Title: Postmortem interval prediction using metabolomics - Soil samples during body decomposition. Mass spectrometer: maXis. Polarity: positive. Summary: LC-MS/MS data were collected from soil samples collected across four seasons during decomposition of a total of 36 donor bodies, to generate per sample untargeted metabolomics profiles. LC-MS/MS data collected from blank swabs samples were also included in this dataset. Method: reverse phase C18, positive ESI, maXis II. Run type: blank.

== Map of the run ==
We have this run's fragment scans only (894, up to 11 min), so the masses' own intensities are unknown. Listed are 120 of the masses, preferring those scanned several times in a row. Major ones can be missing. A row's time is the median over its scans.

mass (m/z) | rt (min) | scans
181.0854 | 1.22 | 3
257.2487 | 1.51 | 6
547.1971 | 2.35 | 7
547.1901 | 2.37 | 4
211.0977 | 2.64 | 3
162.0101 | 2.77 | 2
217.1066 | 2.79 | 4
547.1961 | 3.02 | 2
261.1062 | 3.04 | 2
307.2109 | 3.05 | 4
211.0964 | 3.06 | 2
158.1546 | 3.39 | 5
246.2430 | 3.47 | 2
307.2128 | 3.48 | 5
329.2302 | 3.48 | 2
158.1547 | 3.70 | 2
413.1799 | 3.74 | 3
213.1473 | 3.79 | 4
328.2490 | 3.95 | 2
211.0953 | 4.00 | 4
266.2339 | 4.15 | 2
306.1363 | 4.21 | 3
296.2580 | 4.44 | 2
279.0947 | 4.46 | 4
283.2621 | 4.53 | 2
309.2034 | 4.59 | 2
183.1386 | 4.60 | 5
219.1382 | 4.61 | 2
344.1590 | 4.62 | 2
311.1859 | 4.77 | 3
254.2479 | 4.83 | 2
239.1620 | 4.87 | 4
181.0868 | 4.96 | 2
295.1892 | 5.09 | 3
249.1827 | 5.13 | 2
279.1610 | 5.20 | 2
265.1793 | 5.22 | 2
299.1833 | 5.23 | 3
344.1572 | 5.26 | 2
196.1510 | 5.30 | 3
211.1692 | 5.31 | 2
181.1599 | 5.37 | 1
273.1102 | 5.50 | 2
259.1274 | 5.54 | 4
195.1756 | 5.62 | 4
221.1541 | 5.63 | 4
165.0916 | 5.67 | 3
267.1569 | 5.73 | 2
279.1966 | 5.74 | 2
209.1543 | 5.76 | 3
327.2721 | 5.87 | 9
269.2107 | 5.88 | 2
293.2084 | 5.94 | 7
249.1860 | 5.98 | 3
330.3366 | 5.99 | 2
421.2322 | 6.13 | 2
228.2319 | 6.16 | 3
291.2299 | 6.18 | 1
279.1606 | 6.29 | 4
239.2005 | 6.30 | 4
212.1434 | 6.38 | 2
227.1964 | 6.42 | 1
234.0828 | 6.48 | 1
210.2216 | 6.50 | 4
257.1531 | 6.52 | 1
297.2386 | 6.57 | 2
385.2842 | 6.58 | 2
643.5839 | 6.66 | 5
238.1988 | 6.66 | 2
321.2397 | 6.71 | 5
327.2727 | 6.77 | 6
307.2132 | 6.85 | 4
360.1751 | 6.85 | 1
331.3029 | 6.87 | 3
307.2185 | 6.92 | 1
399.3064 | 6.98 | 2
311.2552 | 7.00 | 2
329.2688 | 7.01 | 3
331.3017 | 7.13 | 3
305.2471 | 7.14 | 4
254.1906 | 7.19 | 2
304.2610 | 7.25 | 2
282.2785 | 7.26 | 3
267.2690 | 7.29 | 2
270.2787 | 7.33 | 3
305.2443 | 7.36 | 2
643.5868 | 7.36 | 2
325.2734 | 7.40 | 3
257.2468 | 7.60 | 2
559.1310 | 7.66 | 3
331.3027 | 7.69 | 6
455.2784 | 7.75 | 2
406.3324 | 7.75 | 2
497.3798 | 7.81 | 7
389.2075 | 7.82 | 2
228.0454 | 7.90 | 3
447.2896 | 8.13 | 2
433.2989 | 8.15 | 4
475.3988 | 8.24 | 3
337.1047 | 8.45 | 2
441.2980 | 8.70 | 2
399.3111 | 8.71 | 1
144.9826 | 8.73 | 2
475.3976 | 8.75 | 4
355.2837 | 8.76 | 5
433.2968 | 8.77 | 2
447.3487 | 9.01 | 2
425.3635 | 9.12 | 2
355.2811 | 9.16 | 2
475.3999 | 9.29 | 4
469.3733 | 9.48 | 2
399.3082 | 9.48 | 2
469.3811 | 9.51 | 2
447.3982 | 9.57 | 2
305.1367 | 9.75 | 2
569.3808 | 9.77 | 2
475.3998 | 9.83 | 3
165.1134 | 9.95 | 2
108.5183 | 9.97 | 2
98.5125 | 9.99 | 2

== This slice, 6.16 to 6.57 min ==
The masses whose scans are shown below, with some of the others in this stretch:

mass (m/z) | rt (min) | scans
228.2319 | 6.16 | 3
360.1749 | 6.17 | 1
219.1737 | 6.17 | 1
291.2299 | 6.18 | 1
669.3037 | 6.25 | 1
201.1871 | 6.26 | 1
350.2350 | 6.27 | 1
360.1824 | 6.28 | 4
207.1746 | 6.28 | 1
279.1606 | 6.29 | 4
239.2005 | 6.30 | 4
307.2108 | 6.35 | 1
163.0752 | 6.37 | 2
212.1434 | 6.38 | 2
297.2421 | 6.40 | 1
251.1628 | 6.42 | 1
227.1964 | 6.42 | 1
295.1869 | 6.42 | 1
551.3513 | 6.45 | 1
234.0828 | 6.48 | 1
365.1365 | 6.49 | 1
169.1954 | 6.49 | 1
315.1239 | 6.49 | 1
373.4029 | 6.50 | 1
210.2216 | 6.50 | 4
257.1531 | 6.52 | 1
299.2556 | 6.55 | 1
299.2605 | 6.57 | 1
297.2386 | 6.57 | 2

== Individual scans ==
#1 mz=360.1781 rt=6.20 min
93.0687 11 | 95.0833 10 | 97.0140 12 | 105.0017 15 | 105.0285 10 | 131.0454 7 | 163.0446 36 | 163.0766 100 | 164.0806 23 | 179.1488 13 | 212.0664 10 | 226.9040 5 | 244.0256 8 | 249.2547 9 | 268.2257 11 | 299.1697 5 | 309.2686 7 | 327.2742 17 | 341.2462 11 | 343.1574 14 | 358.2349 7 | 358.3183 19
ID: Composition C20H26NO5+; not identified further. This scan alone may not settle the call.

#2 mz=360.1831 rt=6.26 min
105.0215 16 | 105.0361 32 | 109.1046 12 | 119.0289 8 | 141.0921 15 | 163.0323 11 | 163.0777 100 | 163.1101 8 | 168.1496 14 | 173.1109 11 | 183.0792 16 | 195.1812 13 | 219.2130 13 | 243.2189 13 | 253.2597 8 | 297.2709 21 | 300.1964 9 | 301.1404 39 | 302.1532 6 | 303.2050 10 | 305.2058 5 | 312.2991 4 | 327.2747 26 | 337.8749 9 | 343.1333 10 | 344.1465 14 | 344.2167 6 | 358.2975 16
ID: Composition C20H26NO5+; not identified further. This scan alone may not settle the call. Some main peaks are unassigned, so the spectrum may be mixed.

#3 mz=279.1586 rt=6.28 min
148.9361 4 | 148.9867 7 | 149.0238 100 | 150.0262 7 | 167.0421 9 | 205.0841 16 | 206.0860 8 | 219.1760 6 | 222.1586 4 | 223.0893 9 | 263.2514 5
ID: Tentatively Dibutyl phthalate, CCCCOC(=O)c1ccccc1C(=O)OCCCC or a related isomer (C16H22O4, [M+H]+). Confidence 0.61.
Candidates for C16H22O4 [M+H]+, with the chance of each:
Dibutyl phthalate, CCCCOC(=O)c1ccccc1C(=O)OCCCC (44%)
Butyl isobutyl phthalate, CCCCOC(=O)c1ccccc1C(=O)OCC(C)C (11%)
Diisobutyl phthalate, CC(C)COC(=O)c1ccccc1C(=O)OCC(C)C (4%)
something else (41%)
Peak assignments:
m/z 149.0238 C8H5O3+ (C8H18O lost)
m/z 205.0841 C12H13O3+ (C4H10O lost)

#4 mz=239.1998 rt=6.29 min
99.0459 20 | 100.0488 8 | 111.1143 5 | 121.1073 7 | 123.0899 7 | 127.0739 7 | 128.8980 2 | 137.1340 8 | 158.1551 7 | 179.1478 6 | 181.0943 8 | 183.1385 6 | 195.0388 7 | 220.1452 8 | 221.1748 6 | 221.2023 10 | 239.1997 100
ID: Precursor loses C4H8 to 183.1385. Fragments with one fitting formula: 137.1340 C10H17+, 99.0459 C5H7O2+. Formula: undetermined. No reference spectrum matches.

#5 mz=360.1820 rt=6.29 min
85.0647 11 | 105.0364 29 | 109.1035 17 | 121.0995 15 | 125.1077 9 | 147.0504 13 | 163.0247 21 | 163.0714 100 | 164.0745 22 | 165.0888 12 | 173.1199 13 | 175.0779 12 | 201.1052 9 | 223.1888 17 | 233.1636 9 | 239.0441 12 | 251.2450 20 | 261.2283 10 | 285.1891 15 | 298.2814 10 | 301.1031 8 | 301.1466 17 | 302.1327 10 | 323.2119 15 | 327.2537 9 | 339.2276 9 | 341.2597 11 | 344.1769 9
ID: Composition C20H26NO5+; not identified further. This scan alone may not settle the call. Some main peaks are unassigned, so the spectrum may be mixed.

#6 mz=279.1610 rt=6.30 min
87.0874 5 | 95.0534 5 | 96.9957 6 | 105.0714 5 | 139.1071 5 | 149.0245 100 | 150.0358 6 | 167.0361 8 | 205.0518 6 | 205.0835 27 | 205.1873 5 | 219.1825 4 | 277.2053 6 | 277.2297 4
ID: Ion formula probably C16H23O4+. This scan alone may not settle the call. Confidence 0.70.
Candidates for C16H22O4 [M+H]+, with the chance of each:
Dibutyl phthalate, CCCCOC(=O)c1ccccc1C(=O)OCCCC (28%)
something else (72%)
Peak assignments:
m/z 105.0714 C8H9+ (C8H14O4 lost)
m/z 149.0245 C8H5O3+ (C8H18O lost)
m/z 205.0835 C12H13O3+ (C4H10O lost)

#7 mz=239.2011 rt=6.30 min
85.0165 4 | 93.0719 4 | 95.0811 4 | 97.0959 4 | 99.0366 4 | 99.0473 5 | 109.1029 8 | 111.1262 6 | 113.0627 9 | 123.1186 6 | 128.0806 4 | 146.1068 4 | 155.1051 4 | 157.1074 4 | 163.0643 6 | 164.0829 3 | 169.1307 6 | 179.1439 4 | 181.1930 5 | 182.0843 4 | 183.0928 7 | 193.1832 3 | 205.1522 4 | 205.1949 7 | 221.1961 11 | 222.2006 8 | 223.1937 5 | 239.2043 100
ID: Fragments with one fitting formula: 123.1186 C9H15+, 109.1029 C8H13+. Formula: undetermined. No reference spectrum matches.

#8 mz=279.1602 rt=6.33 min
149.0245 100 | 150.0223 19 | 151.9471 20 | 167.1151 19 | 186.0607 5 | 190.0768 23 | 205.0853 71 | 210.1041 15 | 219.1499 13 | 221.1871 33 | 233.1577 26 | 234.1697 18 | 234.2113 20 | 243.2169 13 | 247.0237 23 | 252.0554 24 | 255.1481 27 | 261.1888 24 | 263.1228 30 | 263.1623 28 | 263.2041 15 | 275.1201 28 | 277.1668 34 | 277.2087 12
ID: Ion C16H23O4+, likely [M+H]+ of C16H22O4; structure open.

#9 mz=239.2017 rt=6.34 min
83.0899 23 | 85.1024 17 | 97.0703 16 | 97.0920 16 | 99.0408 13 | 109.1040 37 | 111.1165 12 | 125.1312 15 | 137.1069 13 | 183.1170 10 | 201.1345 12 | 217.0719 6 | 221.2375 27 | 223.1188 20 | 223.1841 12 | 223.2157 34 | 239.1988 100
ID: Fragments with one fitting formula: 125.1312 C9H17+, 111.1165 C8H15+, 85.1024 C6H13+. Formula: undetermined. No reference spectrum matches.

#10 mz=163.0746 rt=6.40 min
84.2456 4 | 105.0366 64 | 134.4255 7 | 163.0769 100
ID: Composition C10H11O2+; not identified further. This scan alone may not settle the call.

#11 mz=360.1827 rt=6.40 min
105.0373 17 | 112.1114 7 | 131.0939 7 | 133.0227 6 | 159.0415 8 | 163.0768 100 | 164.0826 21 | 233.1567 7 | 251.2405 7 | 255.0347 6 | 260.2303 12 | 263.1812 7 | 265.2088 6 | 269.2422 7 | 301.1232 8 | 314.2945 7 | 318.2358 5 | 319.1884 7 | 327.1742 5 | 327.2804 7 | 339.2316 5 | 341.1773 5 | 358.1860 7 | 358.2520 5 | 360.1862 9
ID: [M+NH4]+ of C20H22O5; probably Di(propylene glycol) dibenzoate, CC(COCC(C)OC(=O)c1ccccc1)OC(=O)c1ccccc1 or a near isomer. This scan alone may not settle the call. Confidence 0.78.
Candidates for C20H22O5 [M+NH4]+, with the chance of each:
Di(propylene glycol) dibenzoate, CC(COCC(C)OC(=O)c1ccccc1)OC(=O)c1ccccc1 (46%)
2-(2-benzoyloxypropoxy)propyl benzoate, CC(COC(=O)c1ccccc1)OCC(C)OC(=O)c1ccccc1 (19%)
2-(1-benzoyloxypropan-2-yloxy)propyl benzoate, CC(COC(=O)c1ccccc1)OC(C)COC(=O)c1ccccc1 (9%)
3-(3-benzoyloxypropoxy)propyl benzoate, O=C(OCCCOCCCOC(=O)c1ccccc1)c1ccccc1 (8%)
something else (18%)
Peak assignments:
m/z 163.0768 C10H11O2+ (C10H15NO3 lost)

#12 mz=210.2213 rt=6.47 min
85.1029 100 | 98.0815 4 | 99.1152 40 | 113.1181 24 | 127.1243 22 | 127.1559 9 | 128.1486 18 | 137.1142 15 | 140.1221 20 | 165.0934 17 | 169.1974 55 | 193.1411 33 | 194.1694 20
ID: Ion formula probably C14H28N+.

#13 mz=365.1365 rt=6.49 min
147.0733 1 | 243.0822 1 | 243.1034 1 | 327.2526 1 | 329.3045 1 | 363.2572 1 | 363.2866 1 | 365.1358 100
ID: Ion formula probably C20H22NaO5+. This ion alone may not settle the call.

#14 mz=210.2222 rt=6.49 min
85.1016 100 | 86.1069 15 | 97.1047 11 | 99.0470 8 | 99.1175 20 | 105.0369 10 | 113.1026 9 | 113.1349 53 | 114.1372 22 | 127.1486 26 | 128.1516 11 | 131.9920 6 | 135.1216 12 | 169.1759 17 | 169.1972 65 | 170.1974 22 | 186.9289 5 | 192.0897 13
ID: Ion formula probably C14H28N+. This scan alone may not settle the call. Some main peaks are unassigned, so the spectrum may be mixed.

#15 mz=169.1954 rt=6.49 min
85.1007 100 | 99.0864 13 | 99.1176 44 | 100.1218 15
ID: Composition C12H25+; not identified further. Confidence 0.98.
Peak assignments:
m/z 85.1007 C6H13+ (C6H12 lost)
m/z 99.1176 C7H15+ (C5H10 lost)

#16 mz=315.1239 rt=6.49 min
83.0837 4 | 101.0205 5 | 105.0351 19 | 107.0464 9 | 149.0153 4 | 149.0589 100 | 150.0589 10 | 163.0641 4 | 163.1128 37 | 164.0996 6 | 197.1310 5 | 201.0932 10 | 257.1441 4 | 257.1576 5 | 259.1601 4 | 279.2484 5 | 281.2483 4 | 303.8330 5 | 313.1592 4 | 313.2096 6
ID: Likely Diethylene glycol dibenzoate, O=C(OCCOCCOC(=O)c1ccccc1)c1ccccc1 (C18H18O5, [M+H]+). This scan alone may not settle the call. Confidence 0.86.
Candidates for C18H18O5 [M+H]+, with the chance of each:
Diethylene glycol dibenzoate, O=C(OCCOCCOC(=O)c1ccccc1)c1ccccc1 (86%)
something else (14%)
Peak assignments:
m/z 83.0837 C6H11+
m/z 105.0351 C7H5O+ benzoyl
m/z 149.0589 C9H9O2+ (C9H10O3 lost)
m/z 163.1128 C11H15O+ (C7H4O4 lost)
m/z 197.1310 C15H17+ (C3H2O5 lost)
m/z 201.0932 C13H13O2+ (C5H6O3 lost)

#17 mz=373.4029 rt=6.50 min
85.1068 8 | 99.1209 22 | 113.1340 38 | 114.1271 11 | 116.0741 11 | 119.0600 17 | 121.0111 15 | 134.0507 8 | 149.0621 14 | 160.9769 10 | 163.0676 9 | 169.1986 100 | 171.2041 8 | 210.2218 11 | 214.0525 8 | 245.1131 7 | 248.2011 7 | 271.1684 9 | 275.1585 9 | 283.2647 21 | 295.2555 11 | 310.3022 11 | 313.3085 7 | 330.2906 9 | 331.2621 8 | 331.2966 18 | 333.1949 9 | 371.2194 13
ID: Fragments with one fitting formula: 114.1271 C7H16N+, 113.1340 C8H17+. Formula: undetermined. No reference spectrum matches.

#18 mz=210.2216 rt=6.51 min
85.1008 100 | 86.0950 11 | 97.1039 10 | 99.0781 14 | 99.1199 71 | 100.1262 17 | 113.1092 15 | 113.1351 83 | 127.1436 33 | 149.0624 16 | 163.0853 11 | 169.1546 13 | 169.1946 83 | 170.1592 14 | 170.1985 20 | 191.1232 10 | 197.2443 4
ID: Ion formula probably C14H28N+. Some main peaks are unassigned, so the spectrum may be mixed.

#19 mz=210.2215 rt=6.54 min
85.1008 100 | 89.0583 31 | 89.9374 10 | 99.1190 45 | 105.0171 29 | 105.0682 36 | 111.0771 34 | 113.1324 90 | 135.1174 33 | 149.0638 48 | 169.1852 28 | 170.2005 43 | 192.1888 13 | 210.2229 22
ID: Ion formula probably C14H28N+. Some main peaks are unassigned, so the spectrum may be mixed.

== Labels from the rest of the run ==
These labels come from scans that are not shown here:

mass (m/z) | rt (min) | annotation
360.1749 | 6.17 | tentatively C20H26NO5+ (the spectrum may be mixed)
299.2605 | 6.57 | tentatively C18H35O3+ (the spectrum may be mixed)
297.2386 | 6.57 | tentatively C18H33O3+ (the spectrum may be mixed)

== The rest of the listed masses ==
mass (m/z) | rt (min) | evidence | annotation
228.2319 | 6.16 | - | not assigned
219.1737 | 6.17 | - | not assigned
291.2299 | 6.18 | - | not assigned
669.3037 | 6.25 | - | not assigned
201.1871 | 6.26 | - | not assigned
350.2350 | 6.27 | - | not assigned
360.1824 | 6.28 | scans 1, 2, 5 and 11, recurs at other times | likely Di(propylene glycol) dibenzoate or an isomer, C20H22O5 [M+NH4]+, usually a lab contaminant (perhaps background, or a peak's tail)
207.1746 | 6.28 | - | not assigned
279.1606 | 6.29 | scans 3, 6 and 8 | tentatively Dibutyl phthalate or an isomer, C16H22O4 [M+H]+, usually a lab contaminant
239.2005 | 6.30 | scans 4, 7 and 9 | not assigned
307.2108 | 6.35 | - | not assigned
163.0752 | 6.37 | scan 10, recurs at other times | probably C10H11O2+ (perhaps background, or a peak's tail)
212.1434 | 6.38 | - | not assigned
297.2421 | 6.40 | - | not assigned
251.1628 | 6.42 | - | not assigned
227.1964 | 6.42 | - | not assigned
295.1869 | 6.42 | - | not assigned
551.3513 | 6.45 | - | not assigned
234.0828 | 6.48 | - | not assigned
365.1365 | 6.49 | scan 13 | tentatively C20H22NaO5+
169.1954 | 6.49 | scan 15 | C12H25+
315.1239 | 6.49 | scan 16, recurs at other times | likely Diethylene glycol dibenzoate, C18H18O5 [M+H]+, usually a lab contaminant (perhaps background, or a peak's tail)
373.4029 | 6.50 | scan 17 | not assigned
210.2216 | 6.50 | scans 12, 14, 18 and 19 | tentatively C14H28N+
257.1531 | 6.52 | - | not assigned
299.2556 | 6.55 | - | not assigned